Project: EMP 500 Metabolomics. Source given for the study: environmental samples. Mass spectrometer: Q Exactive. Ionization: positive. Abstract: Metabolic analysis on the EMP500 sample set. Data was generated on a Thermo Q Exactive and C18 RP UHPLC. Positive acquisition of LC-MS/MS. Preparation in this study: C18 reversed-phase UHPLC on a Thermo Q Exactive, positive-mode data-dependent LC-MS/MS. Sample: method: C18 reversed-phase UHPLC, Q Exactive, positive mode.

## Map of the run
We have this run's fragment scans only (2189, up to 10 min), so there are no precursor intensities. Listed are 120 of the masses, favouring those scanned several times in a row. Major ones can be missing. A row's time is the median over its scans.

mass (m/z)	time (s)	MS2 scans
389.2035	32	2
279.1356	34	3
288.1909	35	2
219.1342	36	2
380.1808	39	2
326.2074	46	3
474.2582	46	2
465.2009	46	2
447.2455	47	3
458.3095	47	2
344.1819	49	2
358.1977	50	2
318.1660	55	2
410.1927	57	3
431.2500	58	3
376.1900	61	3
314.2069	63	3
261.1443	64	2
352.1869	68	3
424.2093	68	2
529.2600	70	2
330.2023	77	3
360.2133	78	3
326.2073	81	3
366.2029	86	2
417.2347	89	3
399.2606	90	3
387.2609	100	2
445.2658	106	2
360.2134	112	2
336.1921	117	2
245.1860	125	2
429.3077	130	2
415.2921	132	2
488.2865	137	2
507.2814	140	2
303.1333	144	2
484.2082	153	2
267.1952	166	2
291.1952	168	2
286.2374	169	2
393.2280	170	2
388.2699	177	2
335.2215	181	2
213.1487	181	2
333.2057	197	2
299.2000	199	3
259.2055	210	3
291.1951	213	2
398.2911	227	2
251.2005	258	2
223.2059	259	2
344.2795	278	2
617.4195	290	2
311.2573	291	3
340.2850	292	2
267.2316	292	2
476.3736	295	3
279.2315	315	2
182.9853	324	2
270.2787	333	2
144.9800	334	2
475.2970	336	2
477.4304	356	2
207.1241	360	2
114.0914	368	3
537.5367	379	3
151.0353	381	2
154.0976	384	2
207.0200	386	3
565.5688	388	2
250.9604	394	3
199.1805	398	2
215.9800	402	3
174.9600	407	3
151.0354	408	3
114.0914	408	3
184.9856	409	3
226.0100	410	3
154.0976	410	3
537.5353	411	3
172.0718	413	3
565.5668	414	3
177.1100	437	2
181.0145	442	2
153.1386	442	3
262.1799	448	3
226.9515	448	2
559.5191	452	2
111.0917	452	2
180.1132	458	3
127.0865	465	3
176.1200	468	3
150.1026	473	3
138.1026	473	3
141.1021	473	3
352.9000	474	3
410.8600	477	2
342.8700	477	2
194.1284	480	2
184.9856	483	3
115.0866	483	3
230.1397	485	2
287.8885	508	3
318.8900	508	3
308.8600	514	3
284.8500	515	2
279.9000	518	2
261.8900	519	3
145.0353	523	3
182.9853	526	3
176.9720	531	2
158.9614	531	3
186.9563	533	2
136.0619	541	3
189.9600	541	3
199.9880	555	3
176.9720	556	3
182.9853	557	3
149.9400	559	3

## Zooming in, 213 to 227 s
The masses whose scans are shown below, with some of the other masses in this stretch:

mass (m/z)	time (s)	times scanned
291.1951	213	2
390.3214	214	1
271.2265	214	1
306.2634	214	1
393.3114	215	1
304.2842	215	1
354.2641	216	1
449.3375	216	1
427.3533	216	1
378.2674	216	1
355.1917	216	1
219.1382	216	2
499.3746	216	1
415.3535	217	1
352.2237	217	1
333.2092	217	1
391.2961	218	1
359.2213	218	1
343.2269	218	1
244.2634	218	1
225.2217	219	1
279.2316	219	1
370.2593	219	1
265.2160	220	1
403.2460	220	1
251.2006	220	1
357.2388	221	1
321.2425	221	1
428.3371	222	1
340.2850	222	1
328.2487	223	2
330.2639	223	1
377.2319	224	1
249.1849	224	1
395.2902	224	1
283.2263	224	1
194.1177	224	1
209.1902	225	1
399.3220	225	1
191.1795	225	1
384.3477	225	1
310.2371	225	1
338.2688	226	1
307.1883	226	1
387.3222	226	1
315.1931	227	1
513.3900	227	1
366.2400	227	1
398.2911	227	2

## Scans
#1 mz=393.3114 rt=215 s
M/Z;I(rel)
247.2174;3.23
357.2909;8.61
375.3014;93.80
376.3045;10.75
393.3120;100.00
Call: Composition C23H41N2O3+; not identified further. Estimated probability 0.99.
Peak formulas, by exact mass:
- 357.2909 C23H37N2O+ loss of 2 H2O
- 375.3014 C23H39N2O2+ loss of H2O
- 393.3120 C23H41N2O3+ (precursor)

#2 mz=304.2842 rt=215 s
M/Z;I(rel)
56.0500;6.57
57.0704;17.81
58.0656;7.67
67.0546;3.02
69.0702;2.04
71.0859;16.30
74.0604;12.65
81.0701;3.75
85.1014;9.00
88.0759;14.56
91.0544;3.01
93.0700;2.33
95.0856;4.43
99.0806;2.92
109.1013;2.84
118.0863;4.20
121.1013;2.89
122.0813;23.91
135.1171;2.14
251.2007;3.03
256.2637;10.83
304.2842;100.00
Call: Likely formula C17H37NO3 ([M+H]+, ion C17H38NO3+). Estimated probability 0.79. Likely class: Organonitrogen compounds.
Candidates for C17H37NO3 [M+H]+, with the chance of each:
- N,N-bis(2-hydroxyethyl)tridecan-1-amine oxide, CCCCCCCCCCCCC[N+]([O-])(CCO)CCO 0.49
- not listed 0.51
Peak formulas, by exact mass:
- 56.0500 C3H6N+
- 57.0704 C4H9+
- 58.0656 C3H8N+
- 67.0546 C5H7+
- 69.0702 C5H9+
- 71.0859 C5H11+
- 74.0604 C3H8NO+
- 81.0701 C6H9+
- 85.1014 C6H13+
- 88.0759 C4H10NO+
- 91.0544 C7H7+
- 93.0700 C7H9+
- 95.0856 C7H11+
- 99.0806 C6H11O+
- 109.1013 C8H13+
- 118.0863 C5H12NO2+
- 121.1013 C9H13+
- 122.0813 C4H12NO3+
- 135.1171 C10H15+
- 256.2637 C16H34NO+ loss of CH4O2
- 304.2842 C17H38NO3+ (precursor)

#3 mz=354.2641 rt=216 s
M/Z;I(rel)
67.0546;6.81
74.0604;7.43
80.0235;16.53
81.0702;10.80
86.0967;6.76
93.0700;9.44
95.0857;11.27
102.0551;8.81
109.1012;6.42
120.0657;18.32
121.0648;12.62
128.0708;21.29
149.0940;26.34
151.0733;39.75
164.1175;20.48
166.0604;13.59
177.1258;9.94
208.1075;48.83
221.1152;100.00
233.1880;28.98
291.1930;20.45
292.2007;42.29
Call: Composition C20H36NO4+; not identified further. A better scan would help confirm this.

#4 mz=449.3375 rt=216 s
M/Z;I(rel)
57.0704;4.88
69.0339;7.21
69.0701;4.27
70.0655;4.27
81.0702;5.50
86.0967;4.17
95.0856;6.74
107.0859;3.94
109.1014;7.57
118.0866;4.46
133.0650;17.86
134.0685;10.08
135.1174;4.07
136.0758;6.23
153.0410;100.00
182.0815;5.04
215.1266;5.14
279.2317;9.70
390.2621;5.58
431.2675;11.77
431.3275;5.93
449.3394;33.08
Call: Tentative composition C26H45N2O4+.

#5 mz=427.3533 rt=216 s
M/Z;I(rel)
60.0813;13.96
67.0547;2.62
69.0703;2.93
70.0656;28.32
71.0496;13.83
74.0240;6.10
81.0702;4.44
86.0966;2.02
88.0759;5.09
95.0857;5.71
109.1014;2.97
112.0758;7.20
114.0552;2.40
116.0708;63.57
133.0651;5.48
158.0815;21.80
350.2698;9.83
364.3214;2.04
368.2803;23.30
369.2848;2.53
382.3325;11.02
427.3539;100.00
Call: Precursor loses CH3NO to 382.3325, C3H9N to 368.2803. Candidate ion formulas, none certain: C24H47N2O4+ 0.70. The first would be C24H46N2O4 as [M+H]+. Assuming C24H47N2O4+: fragments: 382.3325 C23H44NO3+, 368.2803 C21H38NO4+, 350.2698 C21H36NO3+, 158.0815 C7H12NO3+, 133.0651 C9H9O+, 116.0708 C5H10NO2+, 112.0758 C6H10NO+, 109.1014 C8H13+, 95.0857 C7H11+, 88.0759 C4H10NO+, 81.0702 C6H9+, 74.0240 C2H4NO2+, 71.0496 C4H7O+, 70.0656 C4H8N+, 69.0703 C5H9+, 67.0547 C5H7+, 60.0813 C3H10N+.

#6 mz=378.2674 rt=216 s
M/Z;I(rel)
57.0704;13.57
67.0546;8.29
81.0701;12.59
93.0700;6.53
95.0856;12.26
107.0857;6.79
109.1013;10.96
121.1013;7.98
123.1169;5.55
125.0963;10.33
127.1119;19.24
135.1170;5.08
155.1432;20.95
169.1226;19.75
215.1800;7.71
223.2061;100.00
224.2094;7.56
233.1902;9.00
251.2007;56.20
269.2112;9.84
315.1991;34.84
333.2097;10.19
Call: Precursor loses C2H7N to 333.2097. Candidate ion formulas, none certain: C19H40NO4S+ 0.67. The first would be C19H39NO4S as [M+H]+. Assuming C19H40NO4S+: fragments: 333.2097 C17H33O4S+, 315.1991 C17H31O3S+, 269.2112 C16H29O3+, 251.2007 C16H27O2+, 233.1902 C16H25O+, 223.2061 C15H27O+, 215.1800 C16H23+, 169.1226 C10H17O2+, 155.1432 C10H19O+, 135.1170 C10H15+, 127.1119 C8H15O+, 125.0963 C8H13O+, 123.1169 C9H15+, 121.1013 C9H13+, 109.1013 C8H13+, 107.0857 C8H11+, 95.0856 C7H11+, 93.0700 C7H9+, 81.0701 C6H9+, 67.0546 C5H7+, 57.0704 C4H9+.

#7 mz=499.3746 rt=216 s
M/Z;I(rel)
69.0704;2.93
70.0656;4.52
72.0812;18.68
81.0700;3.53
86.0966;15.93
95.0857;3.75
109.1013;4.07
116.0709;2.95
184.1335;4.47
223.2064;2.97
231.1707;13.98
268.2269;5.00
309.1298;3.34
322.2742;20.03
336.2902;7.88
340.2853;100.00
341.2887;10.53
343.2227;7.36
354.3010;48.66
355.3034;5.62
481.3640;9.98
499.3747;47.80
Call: Likely formula C27H50N2O6 ([M+H]+, ion C27H51N2O6+). Estimated probability 0.93.
Peak formulas, by exact mass:
- 70.0656 C4H8N+
- 72.0812 C4H10N+
- 86.0966 C5H12N+
- 109.1013 C8H13+
- 184.1335 C10H18NO2+
- 231.1707 C11H23N2O3+
- 268.2269 C16H30NO2+
- 322.2742 C20H36NO2+
- 336.2902 C21H38NO2+
- 340.2853 C20H38NO3+
- 343.2227 C17H31N2O5+
- 354.3010 C21H40NO3+
- 481.3640 C27H49N2O5+ loss of H2O
- 499.3747 C27H51N2O6+ (precursor)

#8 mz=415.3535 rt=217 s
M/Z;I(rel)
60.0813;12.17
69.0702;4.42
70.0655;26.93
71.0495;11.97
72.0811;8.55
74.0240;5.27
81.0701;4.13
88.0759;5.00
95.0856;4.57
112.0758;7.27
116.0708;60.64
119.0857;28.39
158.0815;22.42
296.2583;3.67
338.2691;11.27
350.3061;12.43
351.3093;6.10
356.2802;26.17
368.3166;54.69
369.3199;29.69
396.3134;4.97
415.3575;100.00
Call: Precursor loses C3H9N to 356.2802. Low-mass fragments fit 119.0857 C9H11+, 116.0708 C5H10NO2+, 95.0856 C7H11+, 88.0759 C4H10NO+, 81.0701 C6H9+, 74.0240 C2H4NO2+, 72.0811 C4H10N+, 70.0655 C4H8N+, 69.0702 C5H9+, 60.0813 C3H10N+. Possible markers: 70.0655 (proline immonium).

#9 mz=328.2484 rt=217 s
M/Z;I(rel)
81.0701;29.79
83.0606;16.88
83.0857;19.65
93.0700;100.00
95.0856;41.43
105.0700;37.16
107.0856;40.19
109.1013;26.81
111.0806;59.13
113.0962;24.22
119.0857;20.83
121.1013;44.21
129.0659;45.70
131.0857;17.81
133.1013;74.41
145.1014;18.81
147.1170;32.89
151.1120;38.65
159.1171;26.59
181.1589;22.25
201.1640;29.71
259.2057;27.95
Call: Likely formula C18H30O4 ([M+NH4]+, ion C18H34NO4+). Estimated probability 0.94.
Peak formulas, by exact mass:
- 81.0701 C6H9+
- 83.0857 C6H11+
- 93.0700 C7H9+
- 95.0856 C7H11+
- 105.0700 C8H9+
- 107.0856 C8H11+
- 109.1013 C8H13+
- 111.0806 C7H11O+
- 113.0962 C7H13O+
- 119.0857 C9H11+
- 121.1013 C9H13+
- 131.0857 C10H11+
- 133.1013 C10H13+
- 145.1014 C11H13+
- 147.1170 C11H15+
- 151.1120 C10H15O+
- 159.1171 C12H15+
- 181.1589 C12H21O+
- 201.1640 C15H21+

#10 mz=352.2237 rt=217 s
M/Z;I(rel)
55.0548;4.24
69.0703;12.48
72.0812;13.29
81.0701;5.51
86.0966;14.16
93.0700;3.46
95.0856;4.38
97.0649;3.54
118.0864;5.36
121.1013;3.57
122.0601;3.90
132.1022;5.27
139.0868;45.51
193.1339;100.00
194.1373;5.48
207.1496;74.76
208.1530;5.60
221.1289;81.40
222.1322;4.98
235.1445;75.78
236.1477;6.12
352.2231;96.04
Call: Tentative composition C18H30N3O4+. Estimated probability 0.73.
Peak formulas, by exact mass:
- 55.0548 C4H7+
- 69.0703 C5H9+
- 72.0812 C4H10N+
- 81.0701 C6H9+
- 86.0966 C5H12N+
- 95.0856 C7H11+
- 118.0864 C5H12NO2+
- 132.1022 C6H14NO2+
- 139.0868 C7H11N2O+
- 193.1339 C11H17N2O+
- 207.1496 C12H19N2O+
- 221.1289 C12H17N2O2+
- 235.1445 C13H19N2O2+
- 352.2231 C18H30N3O4+ (precursor)

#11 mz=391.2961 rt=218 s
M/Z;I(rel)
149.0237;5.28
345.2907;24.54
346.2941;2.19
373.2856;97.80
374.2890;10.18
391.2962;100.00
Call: Tentative composition C23H39N2O3+. Estimated probability 0.85.
Peak formulas, by exact mass:
- 149.0237 C8H5O3+
- 345.2907 C22H37N2O+ loss of CH2O2
- 373.2856 C23H37N2O2+ loss of H2O
- 391.2962 C23H39N2O3+ (precursor)

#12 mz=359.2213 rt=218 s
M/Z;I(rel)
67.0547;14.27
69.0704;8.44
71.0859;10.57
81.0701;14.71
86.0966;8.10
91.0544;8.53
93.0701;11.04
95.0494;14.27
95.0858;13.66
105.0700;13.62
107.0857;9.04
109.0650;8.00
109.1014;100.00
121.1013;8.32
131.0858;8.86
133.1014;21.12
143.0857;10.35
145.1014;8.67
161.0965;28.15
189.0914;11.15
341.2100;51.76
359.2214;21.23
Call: Composition C22H31O4+; not identified further. Estimated probability 1.00.
Peak formulas, by exact mass:
- 67.0547 C5H7+
- 69.0704 C5H9+
- 71.0859 C5H11+
- 81.0701 C6H9+
- 91.0544 C7H7+
- 93.0701 C7H9+
- 95.0494 C6H7O+
- 95.0858 C7H11+
- 105.0700 C8H9+
- 107.0857 C8H11+
- 109.0650 C7H9O+
- 109.1014 C8H13+
- 121.1013 C9H13+
- 131.0858 C10H11+
- 133.1014 C10H13+
- 143.0857 C11H11+
- 145.1014 C11H13+
- 161.0965 C11H13O+
- 189.0914 C12H13O2+
- 341.2100 C22H29O3+ loss of H2O
- 359.2214 C22H31O4+ (precursor)

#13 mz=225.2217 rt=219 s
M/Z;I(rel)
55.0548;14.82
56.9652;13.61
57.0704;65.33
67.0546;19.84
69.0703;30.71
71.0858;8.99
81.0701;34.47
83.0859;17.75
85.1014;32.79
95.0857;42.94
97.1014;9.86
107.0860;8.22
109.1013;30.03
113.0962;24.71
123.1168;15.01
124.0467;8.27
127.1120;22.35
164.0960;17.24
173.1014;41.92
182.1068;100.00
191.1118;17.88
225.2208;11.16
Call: Likely formula C15H28O ([M+H]+, ion C15H29O+). Estimated probability 0.77.
Peak formulas, by exact mass:
- 55.0548 C4H7+
- 57.0704 C4H9+
- 67.0546 C5H7+
- 69.0703 C5H9+
- 71.0858 C5H11+
- 81.0701 C6H9+
- 83.0859 C6H11+
- 85.1014 C6H13+
- 95.0857 C7H11+
- 97.1014 C7H13+
- 107.0860 C8H11+
- 109.1013 C8H13+
- 113.0962 C7H13O+
- 123.1168 C9H15+
- 127.1120 C8H15O+ loss of C7H14
- 225.2208 C15H29O+ (precursor)

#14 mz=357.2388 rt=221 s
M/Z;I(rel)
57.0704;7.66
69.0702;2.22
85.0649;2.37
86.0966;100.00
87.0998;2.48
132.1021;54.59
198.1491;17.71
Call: Likely formula C18H32N2O5 ([M+H]+, ion C18H33N2O5+). Estimated probability 0.99. Likely class: Carboxylic acids and derivatives.
Peak formulas, by exact mass:
- 57.0704 C4H9+
- 86.0966 C5H12N+
- 132.1021 C6H14NO2+
- 198.1491 C11H20NO2+

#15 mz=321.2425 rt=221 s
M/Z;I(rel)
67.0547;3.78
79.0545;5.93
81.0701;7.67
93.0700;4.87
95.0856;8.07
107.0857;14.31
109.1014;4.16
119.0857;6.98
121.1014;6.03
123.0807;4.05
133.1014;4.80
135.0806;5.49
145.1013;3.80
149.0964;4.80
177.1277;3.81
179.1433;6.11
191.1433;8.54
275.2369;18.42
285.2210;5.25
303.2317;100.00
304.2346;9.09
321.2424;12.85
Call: [M+H]+ of C20H32O3; a weak lead is 12,15-Epoxy-13,14-dimethyloctadeca-12,14,16-trienoic acid, CC=Cc1oc(CCCCCCCCCCC(=O)O)c(C)c1C or something close to it. Estimated probability 0.56.
Peak formulas, by exact mass:
- 79.0545 C6H7+
- 81.0701 C6H9+
- 93.0700 C7H9+
- 95.0856 C7H11+
- 107.0857 C8H11+
- 109.1014 C8H13+
- 119.0857 C9H11+
- 121.1014 C9H13+
- 123.0807 C8H11O+
- 133.1014 C10H13+
- 135.0806 C9H11O+
- 149.0964 C10H13O+
- 179.1433 C12H19O+
- 191.1433 C13H19O+
- 275.2369 C19H31O+ loss of CH2O2
- 285.2210 C20H29O+ loss of 2 H2O
- 303.2317 C20H31O2+ loss of H2O
- 321.2424 C20H33O3+ (precursor)

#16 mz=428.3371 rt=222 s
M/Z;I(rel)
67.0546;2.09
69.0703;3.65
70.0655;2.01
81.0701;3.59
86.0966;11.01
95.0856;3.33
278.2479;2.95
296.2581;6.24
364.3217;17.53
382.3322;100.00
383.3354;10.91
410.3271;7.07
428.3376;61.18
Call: Likely formula C24H45NO5 ([M+H]+, ion C24H46NO5+). Estimated probability 0.89. Likely class: Carboxylic acids and derivatives.
Candidates for C24H45NO5 [M+H]+, with the chance of each:
- CCC(C)C(NC(=O)CCCCCCCCCCCCCCCCC(=O)O)C(=O)O (in silico) 0.16
- CC(C)CC(NC(=O)CCCCCCCCCCCCCCCCC(=O)O)C(=O)O (in silico) 0.04
- not listed 0.80
Peak formulas, by exact mass:
- 86.0966 C5H12N+
- 296.2581 C18H34NO2+
- 364.3217 C23H42NO2+ loss of CH2O2 + H2O
- 382.3322 C23H44NO3+ loss of CH2O2
- 410.3271 C24H44NO4+ loss of H2O
- 428.3376 C24H46NO5+ (precursor)

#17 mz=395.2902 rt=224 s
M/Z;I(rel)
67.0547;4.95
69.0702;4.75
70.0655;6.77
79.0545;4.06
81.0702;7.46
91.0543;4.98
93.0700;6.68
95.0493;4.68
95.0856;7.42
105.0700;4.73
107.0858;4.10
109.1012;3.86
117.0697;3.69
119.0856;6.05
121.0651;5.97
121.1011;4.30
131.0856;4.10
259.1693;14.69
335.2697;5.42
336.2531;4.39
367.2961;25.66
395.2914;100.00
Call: Tentative composition C22H39N2O4+. Estimated probability 0.57.
Peak formulas, by exact mass:
- 67.0547 C5H7+
- 69.0702 C5H9+
- 70.0655 C4H8N+
- 79.0545 C6H7+
- 81.0702 C6H9+
- 91.0543 C7H7+
- 93.0700 C7H9+
- 95.0493 C6H7O+
- 95.0856 C7H11+
- 105.0700 C8H9+
- 107.0858 C8H11+
- 109.1012 C8H13+
- 117.0697 C9H9+
- 119.0856 C9H11+
- 121.0651 C8H9O+
- 121.1011 C9H13+
- 131.0856 C10H11+
- 335.2697 C20H35N2O2+ loss of C2H4O2
- 336.2531 C20H34NO3+ loss of C2H5NO
- 367.2961 C21H39N2O3+ loss of CO
- 395.2914 C22H39N2O4+ (precursor)

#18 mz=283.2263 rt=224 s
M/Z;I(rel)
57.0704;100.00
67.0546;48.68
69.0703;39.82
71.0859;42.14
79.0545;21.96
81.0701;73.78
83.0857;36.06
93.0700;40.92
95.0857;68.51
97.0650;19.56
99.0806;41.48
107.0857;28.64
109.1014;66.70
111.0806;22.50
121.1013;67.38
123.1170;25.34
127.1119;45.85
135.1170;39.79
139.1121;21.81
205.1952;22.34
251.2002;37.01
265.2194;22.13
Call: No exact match. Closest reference: FA 18:3;O ([M+H]+ 295.2268), shifted by -12.0000 (-C). Likely C17H30O3, observed as [M+H]+. The scaffold is a hypothesis.
Peak formulas, by exact mass:
- 57.0704 C4H9+
- 67.0546 C5H7+
- 69.0703 C5H9+
- 71.0859 C5H11+
- 79.0545 C6H7+
- 81.0701 C6H9+
- 83.0857 C6H11+
- 93.0700 C7H9+
- 95.0857 C7H11+
- 97.0650 C6H9O+
- 99.0806 C6H11O+
- 107.0857 C8H11+
- 109.1014 C8H13+
- 111.0806 C7H11O+
- 121.1013 C9H13+
- 123.1170 C9H15+
- 135.1170 C10H15+
- 139.1121 C9H15O+

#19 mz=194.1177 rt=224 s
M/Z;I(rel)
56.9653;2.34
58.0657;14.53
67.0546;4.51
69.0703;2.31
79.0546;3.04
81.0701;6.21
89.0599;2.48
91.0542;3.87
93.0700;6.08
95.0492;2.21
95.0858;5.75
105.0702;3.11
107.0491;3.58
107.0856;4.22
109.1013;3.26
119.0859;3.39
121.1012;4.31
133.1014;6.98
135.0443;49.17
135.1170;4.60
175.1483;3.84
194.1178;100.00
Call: Composition C11H16NO2+; not identified further. Estimated probability 1.00.
Peak formulas, by exact mass:
- 58.0657 C3H8N+
- 67.0546 C5H7+
- 69.0703 C5H9+
- 79.0546 C6H7+
- 81.0701 C6H9+
- 91.0542 C7H7+
- 93.0700 C7H9+
- 95.0492 C6H7O+ loss of C5H9NO
- 95.0858 C7H11+ loss of C4H5NO2
- 105.0702 C8H9+ loss of C3H7NO2
- 107.0491 C7H7O+ loss of C4H9NO
- 107.0856 C8H11+ loss of C3H5NO2
- 109.1013 C8H13+ loss of C3H3NO2
- 119.0859 C9H11+ loss of C2H5NO2
- 121.1012 C9H13+ loss of C2H3NO2
- 133.1014 C10H13+ loss of CH3NO2
- 135.0443 C8H7O2+ loss of C3H9N
- 135.1170 C10H15+ loss of CHNO2
- 194.1178 C11H16NO2+ (precursor)

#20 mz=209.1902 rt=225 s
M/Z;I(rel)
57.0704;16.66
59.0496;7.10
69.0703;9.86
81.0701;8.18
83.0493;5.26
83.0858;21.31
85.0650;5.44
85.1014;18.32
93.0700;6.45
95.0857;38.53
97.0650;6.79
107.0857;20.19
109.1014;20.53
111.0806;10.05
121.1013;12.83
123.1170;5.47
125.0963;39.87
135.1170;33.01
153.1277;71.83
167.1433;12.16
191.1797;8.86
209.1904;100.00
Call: Composition C14H25O+; not identified further. Estimated probability 1.00.
Peak formulas, by exact mass:
- 57.0704 C4H9+
- 59.0496 C3H7O+
- 69.0703 C5H9+
- 81.0701 C6H9+
- 83.0493 C5H7O+
- 83.0858 C6H11+
- 85.0650 C5H9O+
- 85.1014 C6H13+
- 93.0700 C7H9+
- 95.0857 C7H11+
- 97.0650 C6H9O+
- 107.0857 C8H11+
- 109.1014 C8H13+
- 111.0806 C7H11O+ loss of C7H14
- 121.1013 C9H13+ loss of C5H12O
- 123.1170 C9H15+ loss of C5H10O
- 125.0963 C8H13O+ loss of C6H12
- 135.1170 C10H15+ loss of C4H10O
- 153.1277 C10H17O+ loss of C4H8
- 167.1433 C11H19O+ loss of C3H6
- 191.1797 C14H23+ loss of H2O
- 209.1904 C14H25O+ (precursor)

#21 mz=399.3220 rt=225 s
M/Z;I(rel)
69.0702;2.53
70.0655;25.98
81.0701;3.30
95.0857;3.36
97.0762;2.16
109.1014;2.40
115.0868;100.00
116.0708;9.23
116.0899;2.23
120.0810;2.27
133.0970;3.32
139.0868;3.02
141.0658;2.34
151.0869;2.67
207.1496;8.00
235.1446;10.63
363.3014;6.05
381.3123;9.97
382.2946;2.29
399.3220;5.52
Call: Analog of FA 16:1 amide of ornithine; mass difference +30.0106, +CH2O. Likely C22H42N2O4, observed as [M+H]+. The formula is firmer than the structure.
Peak formulas, by exact mass:
- 69.0702 C5H9+
- 70.0655 C4H8N+
- 81.0701 C6H9+
- 95.0857 C7H11+
- 97.0762 C5H9N2+
- 109.1014 C8H13+
- 115.0868 C5H11N2O+
- 116.0708 C5H10NO2+
- 133.0970 C5H13N2O2+
- 363.3014 C22H39N2O2+ loss of 2 H2O
- 381.3123 C22H41N2O3+ loss of H2O
- 382.2946 C22H40NO4+ loss of NH3
- 399.3220 C22H43N2O4+ (precursor)

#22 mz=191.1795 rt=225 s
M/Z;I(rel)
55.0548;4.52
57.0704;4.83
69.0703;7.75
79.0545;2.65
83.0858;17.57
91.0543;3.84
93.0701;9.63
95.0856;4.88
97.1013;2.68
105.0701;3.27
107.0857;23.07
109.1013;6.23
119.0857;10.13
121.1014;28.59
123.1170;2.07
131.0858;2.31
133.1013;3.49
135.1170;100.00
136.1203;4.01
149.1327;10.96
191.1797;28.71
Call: Composition C14H23+; not identified further. Estimated probability 1.00.
Peak formulas, by exact mass:
- 55.0548 C4H7+
- 57.0704 C4H9+
- 69.0703 C5H9+
- 83.0858 C6H11+
- 93.0701 C7H9+ loss of C7H14
- 95.0856 C7H11+ loss of C7H12
- 107.0857 C8H11+ loss of C6H12
- 109.1013 C8H13+ loss of C6H10
- 119.0857 C9H11+ loss of C5H12
- 121.1014 C9H13+ loss of C5H10
- 135.1170 C10H15+ loss of C4H8
- 149.1327 C11H17+ loss of C3H6
- 191.1797 C14H23+ (precursor)

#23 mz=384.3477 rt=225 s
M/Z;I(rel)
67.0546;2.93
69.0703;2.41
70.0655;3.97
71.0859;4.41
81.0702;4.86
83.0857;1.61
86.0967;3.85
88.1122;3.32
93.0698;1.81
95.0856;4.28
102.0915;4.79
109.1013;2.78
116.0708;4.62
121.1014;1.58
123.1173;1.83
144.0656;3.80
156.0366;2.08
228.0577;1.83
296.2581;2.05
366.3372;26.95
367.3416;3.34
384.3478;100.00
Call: Likely formula C23H45NO3 ([M+H]+, ion C23H46NO3+). Estimated probability 0.97.
Candidates for C23H45NO3 [M+H]+, with the chance of each:
- Serinolamide A, CCCCCCCCCCCCCC=CCCC(=O)N(C)C(CO)COC 0.14
- 18-oxo-18-(pentylamino)octadecanoic acid, CCCCCNC(=O)CCCCCCCCCCCCCCCCC(=O)O 0.05
- not listed 0.81
Peak formulas, by exact mass:
- 67.0546 C5H7+
- 69.0703 C5H9+
- 70.0655 C4H8N+
- 71.0859 C5H11+
- 81.0702 C6H9+
- 83.0857 C6H11+
- 86.0967 C5H12N+
- 88.1122 C5H14N+
- 93.0698 C7H9+
- 95.0856 C7H11+
- 102.0915 C5H12NO+
- 109.1013 C8H13+
- 116.0708 C5H10NO2+
- 121.1014 C9H13+
- 123.1173 C9H15+
- 144.0656 C6H10NO3+
- 296.2581 C18H34NO2+ loss of C5H12O
- 366.3372 C23H44NO2+ loss of H2O
- 384.3478 C23H46NO3+ (precursor)

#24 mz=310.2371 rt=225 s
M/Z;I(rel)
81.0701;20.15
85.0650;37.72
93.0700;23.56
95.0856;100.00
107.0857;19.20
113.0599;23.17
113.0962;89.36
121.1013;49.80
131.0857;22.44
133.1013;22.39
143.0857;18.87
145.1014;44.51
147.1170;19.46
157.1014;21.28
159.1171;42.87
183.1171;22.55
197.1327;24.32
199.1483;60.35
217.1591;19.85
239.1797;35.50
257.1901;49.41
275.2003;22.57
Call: Tentative composition C18H32NO3+. Estimated probability 0.87.
Peak formulas, by exact mass:
- 81.0701 C6H9+
- 85.0650 C5H9O+
- 93.0700 C7H9+
- 95.0856 C7H11+
- 107.0857 C8H11+
- 113.0599 C6H9O2+
- 113.0962 C7H13O+
- 121.1013 C9H13+
- 131.0857 C10H11+
- 133.1013 C10H13+
- 143.0857 C11H11+
- 145.1014 C11H13+
- 147.1170 C11H15+
- 157.1014 C12H13+
- 159.1171 C12H15+
- 197.1327 C15H17+
- 199.1483 C15H19+
- 217.1591 C15H21O+
- 239.1797 C18H23+
- 257.1901 C18H25O+ loss of 2 H2O + NH3
- 275.2003 C18H27O2+ loss of H2O + NH3

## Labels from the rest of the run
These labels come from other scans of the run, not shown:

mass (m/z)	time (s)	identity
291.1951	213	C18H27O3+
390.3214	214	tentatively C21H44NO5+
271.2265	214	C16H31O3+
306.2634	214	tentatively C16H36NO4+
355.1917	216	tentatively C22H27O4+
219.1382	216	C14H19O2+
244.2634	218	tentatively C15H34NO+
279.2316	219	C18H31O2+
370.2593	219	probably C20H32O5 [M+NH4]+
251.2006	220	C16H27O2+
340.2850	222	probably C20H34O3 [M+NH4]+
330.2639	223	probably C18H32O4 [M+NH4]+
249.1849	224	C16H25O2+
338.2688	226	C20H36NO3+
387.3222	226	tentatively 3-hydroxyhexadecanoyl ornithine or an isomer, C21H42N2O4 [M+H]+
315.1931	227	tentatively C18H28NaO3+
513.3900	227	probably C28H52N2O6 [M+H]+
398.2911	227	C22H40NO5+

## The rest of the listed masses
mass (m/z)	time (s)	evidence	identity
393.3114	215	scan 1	C23H41N2O3+
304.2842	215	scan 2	probably C17H37NO3 [M+H]+
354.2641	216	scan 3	probably C20H36NO4+
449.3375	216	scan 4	tentatively C26H45N2O4+
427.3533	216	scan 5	not assigned
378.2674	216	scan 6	not assigned
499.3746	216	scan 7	probably C27H50N2O6 [M+H]+
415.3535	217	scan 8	not assigned
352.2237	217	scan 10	tentatively C18H30N3O4+
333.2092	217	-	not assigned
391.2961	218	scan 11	tentatively C23H39N2O3+
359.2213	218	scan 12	C22H31O4+
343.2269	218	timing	probably [M+Na]+ of the molecule that gives 321.2425 (C20H32O3)
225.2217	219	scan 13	probably C15H28O [M+H]+
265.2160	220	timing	probably [M+H-H2O]+ of the molecule that gives 283.2263 (C17H30O3)
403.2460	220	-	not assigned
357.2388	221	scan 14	probably C18H32N2O5 [M+H]+
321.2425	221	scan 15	tentatively 12,15-Epoxy-13,14-dimethyloctadeca-12,14,16-trienoic acid or an isomer, C20H32O3 [M+H]+
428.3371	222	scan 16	probably C24H45NO5 [M+H]+
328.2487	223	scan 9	probably C18H30O4 [M+NH4]+
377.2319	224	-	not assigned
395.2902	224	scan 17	tentatively C22H39N2O4+
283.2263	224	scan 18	probably C17H30O3 [M+H]+
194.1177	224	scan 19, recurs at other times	C11H16NO2+ (perhaps background, or a peak's tail)
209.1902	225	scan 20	C14H25O+
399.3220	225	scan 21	probably C22H42N2O4 [M+H]+
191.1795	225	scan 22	C14H23+
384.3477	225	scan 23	probably C23H45NO3 [M+H]+
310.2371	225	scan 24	tentatively C18H32NO3+
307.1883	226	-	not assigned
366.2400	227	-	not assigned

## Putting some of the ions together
- At 221 s, 2 masses probably come from one molecule, tentatively 12,15-Epoxy-13,14-dimethyloctadeca-12,14,16-trienoic acid or an isomer (C20H32O3): 321.2425 [M+H]+ and 343.2269 [M+Na]+.
- At 224 s, 2 masses probably come from one molecule, C17H30O3: 283.2263 [M+H]+ and 265.2160 [M+H-H2O]+.